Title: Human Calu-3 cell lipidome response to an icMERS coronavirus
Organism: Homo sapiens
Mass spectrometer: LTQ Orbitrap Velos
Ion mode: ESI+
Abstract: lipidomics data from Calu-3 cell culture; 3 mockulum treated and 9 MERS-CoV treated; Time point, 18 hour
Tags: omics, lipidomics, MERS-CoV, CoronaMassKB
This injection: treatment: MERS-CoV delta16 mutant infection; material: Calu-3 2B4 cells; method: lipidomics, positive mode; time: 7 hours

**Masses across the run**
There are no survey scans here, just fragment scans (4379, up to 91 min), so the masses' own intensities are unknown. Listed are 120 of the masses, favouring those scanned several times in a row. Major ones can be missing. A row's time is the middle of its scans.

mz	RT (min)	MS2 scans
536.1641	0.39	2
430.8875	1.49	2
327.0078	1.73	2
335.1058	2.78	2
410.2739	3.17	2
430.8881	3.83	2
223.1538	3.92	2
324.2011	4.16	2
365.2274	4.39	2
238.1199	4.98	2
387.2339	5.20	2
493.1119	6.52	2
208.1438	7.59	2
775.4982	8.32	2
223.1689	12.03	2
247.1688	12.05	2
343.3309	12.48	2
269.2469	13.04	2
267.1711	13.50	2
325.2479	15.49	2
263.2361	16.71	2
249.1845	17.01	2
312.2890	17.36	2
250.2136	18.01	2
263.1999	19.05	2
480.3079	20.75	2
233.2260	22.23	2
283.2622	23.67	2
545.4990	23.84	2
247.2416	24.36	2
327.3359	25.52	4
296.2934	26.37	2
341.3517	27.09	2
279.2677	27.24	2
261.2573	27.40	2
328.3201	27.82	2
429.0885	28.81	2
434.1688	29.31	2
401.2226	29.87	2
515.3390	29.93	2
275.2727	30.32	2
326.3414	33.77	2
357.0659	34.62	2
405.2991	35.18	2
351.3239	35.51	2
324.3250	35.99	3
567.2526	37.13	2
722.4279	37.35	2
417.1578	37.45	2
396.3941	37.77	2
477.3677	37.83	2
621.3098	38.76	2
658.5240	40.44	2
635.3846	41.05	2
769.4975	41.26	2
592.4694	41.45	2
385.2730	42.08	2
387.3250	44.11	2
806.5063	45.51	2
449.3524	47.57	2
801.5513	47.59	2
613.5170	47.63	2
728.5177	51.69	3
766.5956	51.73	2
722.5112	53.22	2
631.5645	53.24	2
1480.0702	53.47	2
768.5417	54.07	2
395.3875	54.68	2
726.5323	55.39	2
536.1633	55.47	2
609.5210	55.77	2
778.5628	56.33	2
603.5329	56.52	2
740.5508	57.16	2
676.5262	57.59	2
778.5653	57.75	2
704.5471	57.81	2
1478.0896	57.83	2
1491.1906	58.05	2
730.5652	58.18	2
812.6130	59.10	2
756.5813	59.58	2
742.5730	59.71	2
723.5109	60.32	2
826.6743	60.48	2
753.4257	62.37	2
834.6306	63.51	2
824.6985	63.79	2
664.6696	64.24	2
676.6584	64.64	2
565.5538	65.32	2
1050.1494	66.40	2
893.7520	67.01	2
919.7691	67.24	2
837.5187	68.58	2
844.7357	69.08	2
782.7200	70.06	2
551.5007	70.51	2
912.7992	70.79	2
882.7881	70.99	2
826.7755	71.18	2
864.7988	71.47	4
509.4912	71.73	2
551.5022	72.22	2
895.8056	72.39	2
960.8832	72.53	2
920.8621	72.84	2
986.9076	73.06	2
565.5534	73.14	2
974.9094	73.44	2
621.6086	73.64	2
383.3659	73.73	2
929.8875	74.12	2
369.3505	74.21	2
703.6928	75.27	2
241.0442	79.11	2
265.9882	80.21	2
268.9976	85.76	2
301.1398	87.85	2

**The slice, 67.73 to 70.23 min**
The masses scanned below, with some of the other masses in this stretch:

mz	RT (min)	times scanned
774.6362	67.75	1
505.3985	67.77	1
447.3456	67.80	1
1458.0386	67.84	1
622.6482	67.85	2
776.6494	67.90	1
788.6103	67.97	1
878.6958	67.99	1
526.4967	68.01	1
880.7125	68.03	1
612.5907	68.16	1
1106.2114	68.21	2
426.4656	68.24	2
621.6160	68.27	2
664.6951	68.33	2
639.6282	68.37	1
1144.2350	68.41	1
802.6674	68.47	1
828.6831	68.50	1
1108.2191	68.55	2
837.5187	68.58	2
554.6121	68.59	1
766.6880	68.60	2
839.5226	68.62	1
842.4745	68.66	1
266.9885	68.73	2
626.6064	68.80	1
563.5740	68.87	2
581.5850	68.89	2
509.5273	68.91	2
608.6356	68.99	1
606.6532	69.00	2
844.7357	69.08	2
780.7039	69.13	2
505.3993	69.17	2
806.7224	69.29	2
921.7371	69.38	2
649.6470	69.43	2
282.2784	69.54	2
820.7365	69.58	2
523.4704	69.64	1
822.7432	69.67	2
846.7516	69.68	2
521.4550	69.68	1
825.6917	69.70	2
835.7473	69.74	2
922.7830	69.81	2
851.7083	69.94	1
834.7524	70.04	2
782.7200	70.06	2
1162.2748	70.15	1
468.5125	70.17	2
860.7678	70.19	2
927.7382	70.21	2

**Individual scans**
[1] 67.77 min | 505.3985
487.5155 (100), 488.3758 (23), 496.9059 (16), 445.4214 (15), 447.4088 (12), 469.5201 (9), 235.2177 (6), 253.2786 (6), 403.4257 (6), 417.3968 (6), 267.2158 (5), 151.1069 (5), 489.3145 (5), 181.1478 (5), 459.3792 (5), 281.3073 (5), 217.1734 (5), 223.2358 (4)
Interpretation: Ion formula probably C30H53N2O4+. This scan alone may not settle the call.

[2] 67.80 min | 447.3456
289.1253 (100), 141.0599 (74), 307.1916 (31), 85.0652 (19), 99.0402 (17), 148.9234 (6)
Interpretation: Ion formula probably C28H47O4+. This scan alone may not settle the call. Much of the strong signal is not assigned to this ion.

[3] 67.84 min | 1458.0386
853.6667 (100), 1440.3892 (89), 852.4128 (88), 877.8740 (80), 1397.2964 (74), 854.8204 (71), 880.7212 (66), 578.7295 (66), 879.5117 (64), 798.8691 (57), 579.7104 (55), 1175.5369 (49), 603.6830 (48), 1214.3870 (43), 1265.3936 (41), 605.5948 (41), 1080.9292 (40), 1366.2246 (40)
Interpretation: Ion formula probably C81H151O17P2+. Another ion of the same compound would help confirm this. Much of the strong signal is not assigned to this ion.

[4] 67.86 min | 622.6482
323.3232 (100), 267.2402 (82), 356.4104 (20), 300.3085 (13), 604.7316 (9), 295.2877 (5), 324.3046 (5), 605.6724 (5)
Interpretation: Ion formula probably C41H84NO2+. This scan alone may not settle the call. Much of the strong signal is not assigned to this ion.

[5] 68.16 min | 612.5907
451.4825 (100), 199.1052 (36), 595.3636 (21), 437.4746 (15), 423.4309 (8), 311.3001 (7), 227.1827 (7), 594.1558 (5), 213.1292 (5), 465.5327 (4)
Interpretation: Ion formula probably C38H78NO4+. This scan alone may not settle the call. Much of the strong signal is not assigned to this ion.

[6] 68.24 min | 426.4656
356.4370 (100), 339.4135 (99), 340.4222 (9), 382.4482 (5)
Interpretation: Ion formula C28H60NO+; adduct and structure open. This scan alone may not settle the call.

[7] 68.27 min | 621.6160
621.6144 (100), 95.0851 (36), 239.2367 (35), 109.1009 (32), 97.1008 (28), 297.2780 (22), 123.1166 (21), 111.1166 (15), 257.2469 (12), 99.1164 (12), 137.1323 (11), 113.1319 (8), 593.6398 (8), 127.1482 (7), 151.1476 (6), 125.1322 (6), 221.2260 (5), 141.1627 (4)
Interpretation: Ranked ion formulas (unconfirmed): C41H81O3+ 0.81. The first would be C41H80O3 as [M+H]+. Under C41H81O3+: fragment formulas: 297.2780 C19H37O2+, 257.2469 C16H33O2+, 239.2367 C16H31O+, 221.2260 C16H29+, 151.1476 C11H19+, 141.1627 C10H21+, 137.1323 C10H17+, 127.1482 C9H19+, 125.1322 C9H17+, 123.1166 C9H15+, 113.1319 C8H17+, 111.1166 C8H15+, 109.1009 C8H13+, 99.1164 C7H15+, 97.1008 C7H13+, 95.0851 C7H11+. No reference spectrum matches.

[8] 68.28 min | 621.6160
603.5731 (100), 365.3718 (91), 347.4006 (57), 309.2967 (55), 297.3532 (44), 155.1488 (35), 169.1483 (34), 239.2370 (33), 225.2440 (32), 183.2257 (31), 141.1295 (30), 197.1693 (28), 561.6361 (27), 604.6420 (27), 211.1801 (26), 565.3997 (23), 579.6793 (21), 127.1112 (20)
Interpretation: By mass alone: 127.1112 C8H15O+. No formula scored well. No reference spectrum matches.

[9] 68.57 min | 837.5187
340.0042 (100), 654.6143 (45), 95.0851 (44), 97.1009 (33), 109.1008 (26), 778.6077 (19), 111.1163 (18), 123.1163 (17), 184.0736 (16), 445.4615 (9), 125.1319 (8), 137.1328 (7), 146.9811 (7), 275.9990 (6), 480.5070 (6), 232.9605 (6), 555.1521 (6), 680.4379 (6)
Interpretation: By mass alone: 137.1328 C10H17+, 125.1319 C9H17+, 123.1163 C9H15+, 111.1163 C8H15+, 109.1008 C8H13+, 97.1009 C7H13+, 95.0851 C7H11+. No formula scored well. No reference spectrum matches.

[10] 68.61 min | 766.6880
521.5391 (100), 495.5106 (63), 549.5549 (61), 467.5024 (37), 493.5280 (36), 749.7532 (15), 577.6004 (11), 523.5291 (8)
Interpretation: Ion formula C47H92NO6+; adduct and structure open. This scan alone may not settle the call.

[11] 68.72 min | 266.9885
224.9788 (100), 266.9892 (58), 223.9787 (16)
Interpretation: Reads as inorganic or metal-containing ion. Confidence 0.80.

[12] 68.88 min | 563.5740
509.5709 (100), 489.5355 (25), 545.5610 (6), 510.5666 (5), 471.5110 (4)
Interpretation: Reads as inorganic or metal-containing ion. Confidence 0.80.

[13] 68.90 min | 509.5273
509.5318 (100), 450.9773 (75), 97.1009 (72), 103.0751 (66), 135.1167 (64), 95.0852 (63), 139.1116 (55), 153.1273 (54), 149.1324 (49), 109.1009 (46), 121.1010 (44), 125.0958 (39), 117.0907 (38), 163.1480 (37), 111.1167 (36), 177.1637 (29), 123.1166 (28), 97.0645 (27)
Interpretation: By mass alone: 163.1480 C12H19+, 153.1273 C10H17O+, 149.1324 C11H17+, 139.1116 C9H15O+, 135.1167 C10H15+, 125.0958 C8H13O+, 123.1166 C9H15+, 121.1010 C9H13+, 117.0907 C6H13O2+, 111.1167 C8H15+, 109.1009 C8H13+, 103.0751 C5H11O2+, 97.1009 C7H13+, 97.0645 C6H9O+, 95.0852 C7H11+. No formula scored well. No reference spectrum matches.

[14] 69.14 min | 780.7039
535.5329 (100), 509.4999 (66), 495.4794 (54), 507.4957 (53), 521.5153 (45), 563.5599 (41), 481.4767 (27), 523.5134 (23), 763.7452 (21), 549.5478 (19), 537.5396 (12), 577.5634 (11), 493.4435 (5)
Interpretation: Ion formula probably C48H94NO6+. This scan alone may not settle the call.

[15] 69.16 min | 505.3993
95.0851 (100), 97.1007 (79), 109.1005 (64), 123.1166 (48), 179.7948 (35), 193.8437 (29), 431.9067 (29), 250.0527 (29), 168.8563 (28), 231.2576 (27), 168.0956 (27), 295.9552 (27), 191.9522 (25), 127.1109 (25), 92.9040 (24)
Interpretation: Ion formula probably C30H53N2O4+. This scan alone may not settle the call. Confidence 0.71.
Assigned peaks: 95.0851: C7H11+ | 97.1007: C7H13+ | 109.1005: C8H13+ | 123.1166: C9H15+ | 127.1109: C8H15O+

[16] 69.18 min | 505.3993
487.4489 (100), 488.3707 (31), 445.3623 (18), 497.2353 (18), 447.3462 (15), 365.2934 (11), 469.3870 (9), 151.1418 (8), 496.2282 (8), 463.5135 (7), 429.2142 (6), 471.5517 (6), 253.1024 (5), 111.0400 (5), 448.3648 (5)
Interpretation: Ion formula probably C30H53N2O4+. This scan alone may not settle the call.

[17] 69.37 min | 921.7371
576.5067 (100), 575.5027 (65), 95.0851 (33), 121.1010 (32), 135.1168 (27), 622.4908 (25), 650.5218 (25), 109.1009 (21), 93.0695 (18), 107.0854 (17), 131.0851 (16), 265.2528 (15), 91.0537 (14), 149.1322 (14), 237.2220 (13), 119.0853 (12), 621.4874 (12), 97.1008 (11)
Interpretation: By mass alone: 149.1322 C11H17+, 135.1168 C10H15+, 131.0851 C10H11+, 121.1010 C9H13+, 119.0853 C9H11+, 109.1009 C8H13+, 107.0854 C8H11+, 97.1008 C7H13+, 95.0851 C7H11+, 93.0695 C7H9+, 91.0537 C7H7+. No formula scored well. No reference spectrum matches.

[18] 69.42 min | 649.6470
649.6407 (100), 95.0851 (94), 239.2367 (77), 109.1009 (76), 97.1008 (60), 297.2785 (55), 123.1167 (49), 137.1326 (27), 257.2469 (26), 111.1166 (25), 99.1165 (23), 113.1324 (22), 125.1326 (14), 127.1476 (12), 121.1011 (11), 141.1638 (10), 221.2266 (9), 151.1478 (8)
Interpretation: Ranked ion formulas (unconfirmed): C43H85O3+ 0.86. The first would be C43H84O3 as [M+H]+. Under C43H85O3+: assigned product ions: 297.2785 C19H37O2+, 257.2469 C16H33O2+, 239.2367 C16H31O+, 221.2266 C16H29+, 151.1478 C11H19+, 141.1638 C10H21+, 137.1326 C10H17+, 127.1476 C9H19+, 125.1326 C9H17+, 123.1167 C9H15+, 121.1011 C9H13+, 113.1324 C8H17+, 111.1166 C8H15+, 109.1009 C8H13+, 99.1165 C7H15+, 97.1008 C7H13+, 95.0851 C7H11+. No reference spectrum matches.

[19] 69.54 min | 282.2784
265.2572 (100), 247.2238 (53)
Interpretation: Ion formula probably C18H36NO+. Much of the strong signal is not assigned to this ion.

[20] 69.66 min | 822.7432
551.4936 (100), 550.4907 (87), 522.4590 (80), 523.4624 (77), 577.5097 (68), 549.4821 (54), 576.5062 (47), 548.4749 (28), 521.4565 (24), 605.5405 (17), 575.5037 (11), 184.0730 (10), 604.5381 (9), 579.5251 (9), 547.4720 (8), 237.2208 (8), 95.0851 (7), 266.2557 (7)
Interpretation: Ion formula probably C51H98NO6+. The selected precursor is its M+2 isotope peak.

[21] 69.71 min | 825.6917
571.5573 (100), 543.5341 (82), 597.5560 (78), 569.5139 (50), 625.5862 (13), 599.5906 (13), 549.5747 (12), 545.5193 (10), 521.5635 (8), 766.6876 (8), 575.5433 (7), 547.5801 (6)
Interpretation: Ion formula C51H94NaO6+; adduct and structure open. Confidence 0.97. Likely class: Glycerolipids. This scan alone may not settle the call.
Assigned peaks: 521.5635: C36H73O+ | 543.5341: C34H71O4+ | 547.5801: C38H75O+ | 569.5139: C35H69O5+ | 597.5560: C39H74NaO2+ | 625.5862: C41H78NaO2+

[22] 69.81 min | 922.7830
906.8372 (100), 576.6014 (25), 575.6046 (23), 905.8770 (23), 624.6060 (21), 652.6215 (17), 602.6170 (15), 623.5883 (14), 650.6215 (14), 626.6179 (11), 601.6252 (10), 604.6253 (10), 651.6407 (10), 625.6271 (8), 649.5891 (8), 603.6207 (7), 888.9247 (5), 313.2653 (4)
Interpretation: Ion formula probably C59H104NO6+.

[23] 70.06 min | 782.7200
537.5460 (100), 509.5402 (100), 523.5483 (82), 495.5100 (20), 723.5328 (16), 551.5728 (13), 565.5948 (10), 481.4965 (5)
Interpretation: Ion formula probably C48H96NO6+.

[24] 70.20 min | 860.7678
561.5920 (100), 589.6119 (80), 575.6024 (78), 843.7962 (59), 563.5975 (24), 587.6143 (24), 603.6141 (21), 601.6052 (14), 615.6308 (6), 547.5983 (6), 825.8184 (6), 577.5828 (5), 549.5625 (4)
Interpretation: Ion formula probably C54H102NO6+.

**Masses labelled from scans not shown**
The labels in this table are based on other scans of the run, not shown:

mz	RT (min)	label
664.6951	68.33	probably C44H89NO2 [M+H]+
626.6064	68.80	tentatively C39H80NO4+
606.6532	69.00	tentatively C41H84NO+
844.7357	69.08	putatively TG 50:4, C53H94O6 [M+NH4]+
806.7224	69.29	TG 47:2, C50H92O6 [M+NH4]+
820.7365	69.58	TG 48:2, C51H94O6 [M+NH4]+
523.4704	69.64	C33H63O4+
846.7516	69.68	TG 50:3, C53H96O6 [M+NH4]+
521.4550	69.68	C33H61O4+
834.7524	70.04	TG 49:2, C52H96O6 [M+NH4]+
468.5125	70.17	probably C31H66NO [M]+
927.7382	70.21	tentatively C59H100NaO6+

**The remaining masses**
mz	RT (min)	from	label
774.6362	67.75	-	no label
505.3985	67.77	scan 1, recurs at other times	tentatively C30H53N2O4+ (perhaps background, or a peak's tail)
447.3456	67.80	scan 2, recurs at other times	tentatively C28H47O4+ (the spectrum may be mixed) (perhaps background, or a peak's tail)
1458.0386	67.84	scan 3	tentatively C81H151O17P2+ (the spectrum may be mixed)
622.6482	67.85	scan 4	tentatively C41H84NO2+ (the spectrum may be mixed)
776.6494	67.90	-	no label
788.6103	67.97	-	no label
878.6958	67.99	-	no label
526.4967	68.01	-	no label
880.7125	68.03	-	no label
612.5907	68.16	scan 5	tentatively C38H78NO4+ (the spectrum may be mixed)
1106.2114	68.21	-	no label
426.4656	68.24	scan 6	probably C28H60NO+
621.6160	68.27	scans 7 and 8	no label
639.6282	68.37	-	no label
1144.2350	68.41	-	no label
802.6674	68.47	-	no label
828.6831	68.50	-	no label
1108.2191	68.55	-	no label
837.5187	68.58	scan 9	no label
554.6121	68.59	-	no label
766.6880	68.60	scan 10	probably C47H92NO6+
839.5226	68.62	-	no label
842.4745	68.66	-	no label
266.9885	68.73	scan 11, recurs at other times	probably an inorganic or metal-containing ion (perhaps background, or a peak's tail)
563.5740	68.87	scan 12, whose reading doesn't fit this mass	no label
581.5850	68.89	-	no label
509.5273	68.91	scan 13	no label
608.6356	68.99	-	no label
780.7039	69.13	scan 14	tentatively C48H94NO6+
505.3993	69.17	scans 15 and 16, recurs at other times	tentatively C30H53N2O4+ (perhaps background, or a peak's tail)
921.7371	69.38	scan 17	no label
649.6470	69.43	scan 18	no label
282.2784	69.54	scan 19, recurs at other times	tentatively C18H36NO+ (the spectrum may be mixed) (perhaps background, or a peak's tail)
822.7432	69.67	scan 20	perhaps an isotope peak of C51H98NO6+
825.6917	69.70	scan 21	probably C51H94NaO6+
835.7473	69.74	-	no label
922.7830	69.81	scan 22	tentatively C59H104NO6+
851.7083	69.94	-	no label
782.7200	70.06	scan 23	tentatively C48H96NO6+
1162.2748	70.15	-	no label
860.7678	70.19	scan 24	tentatively C54H102NO6+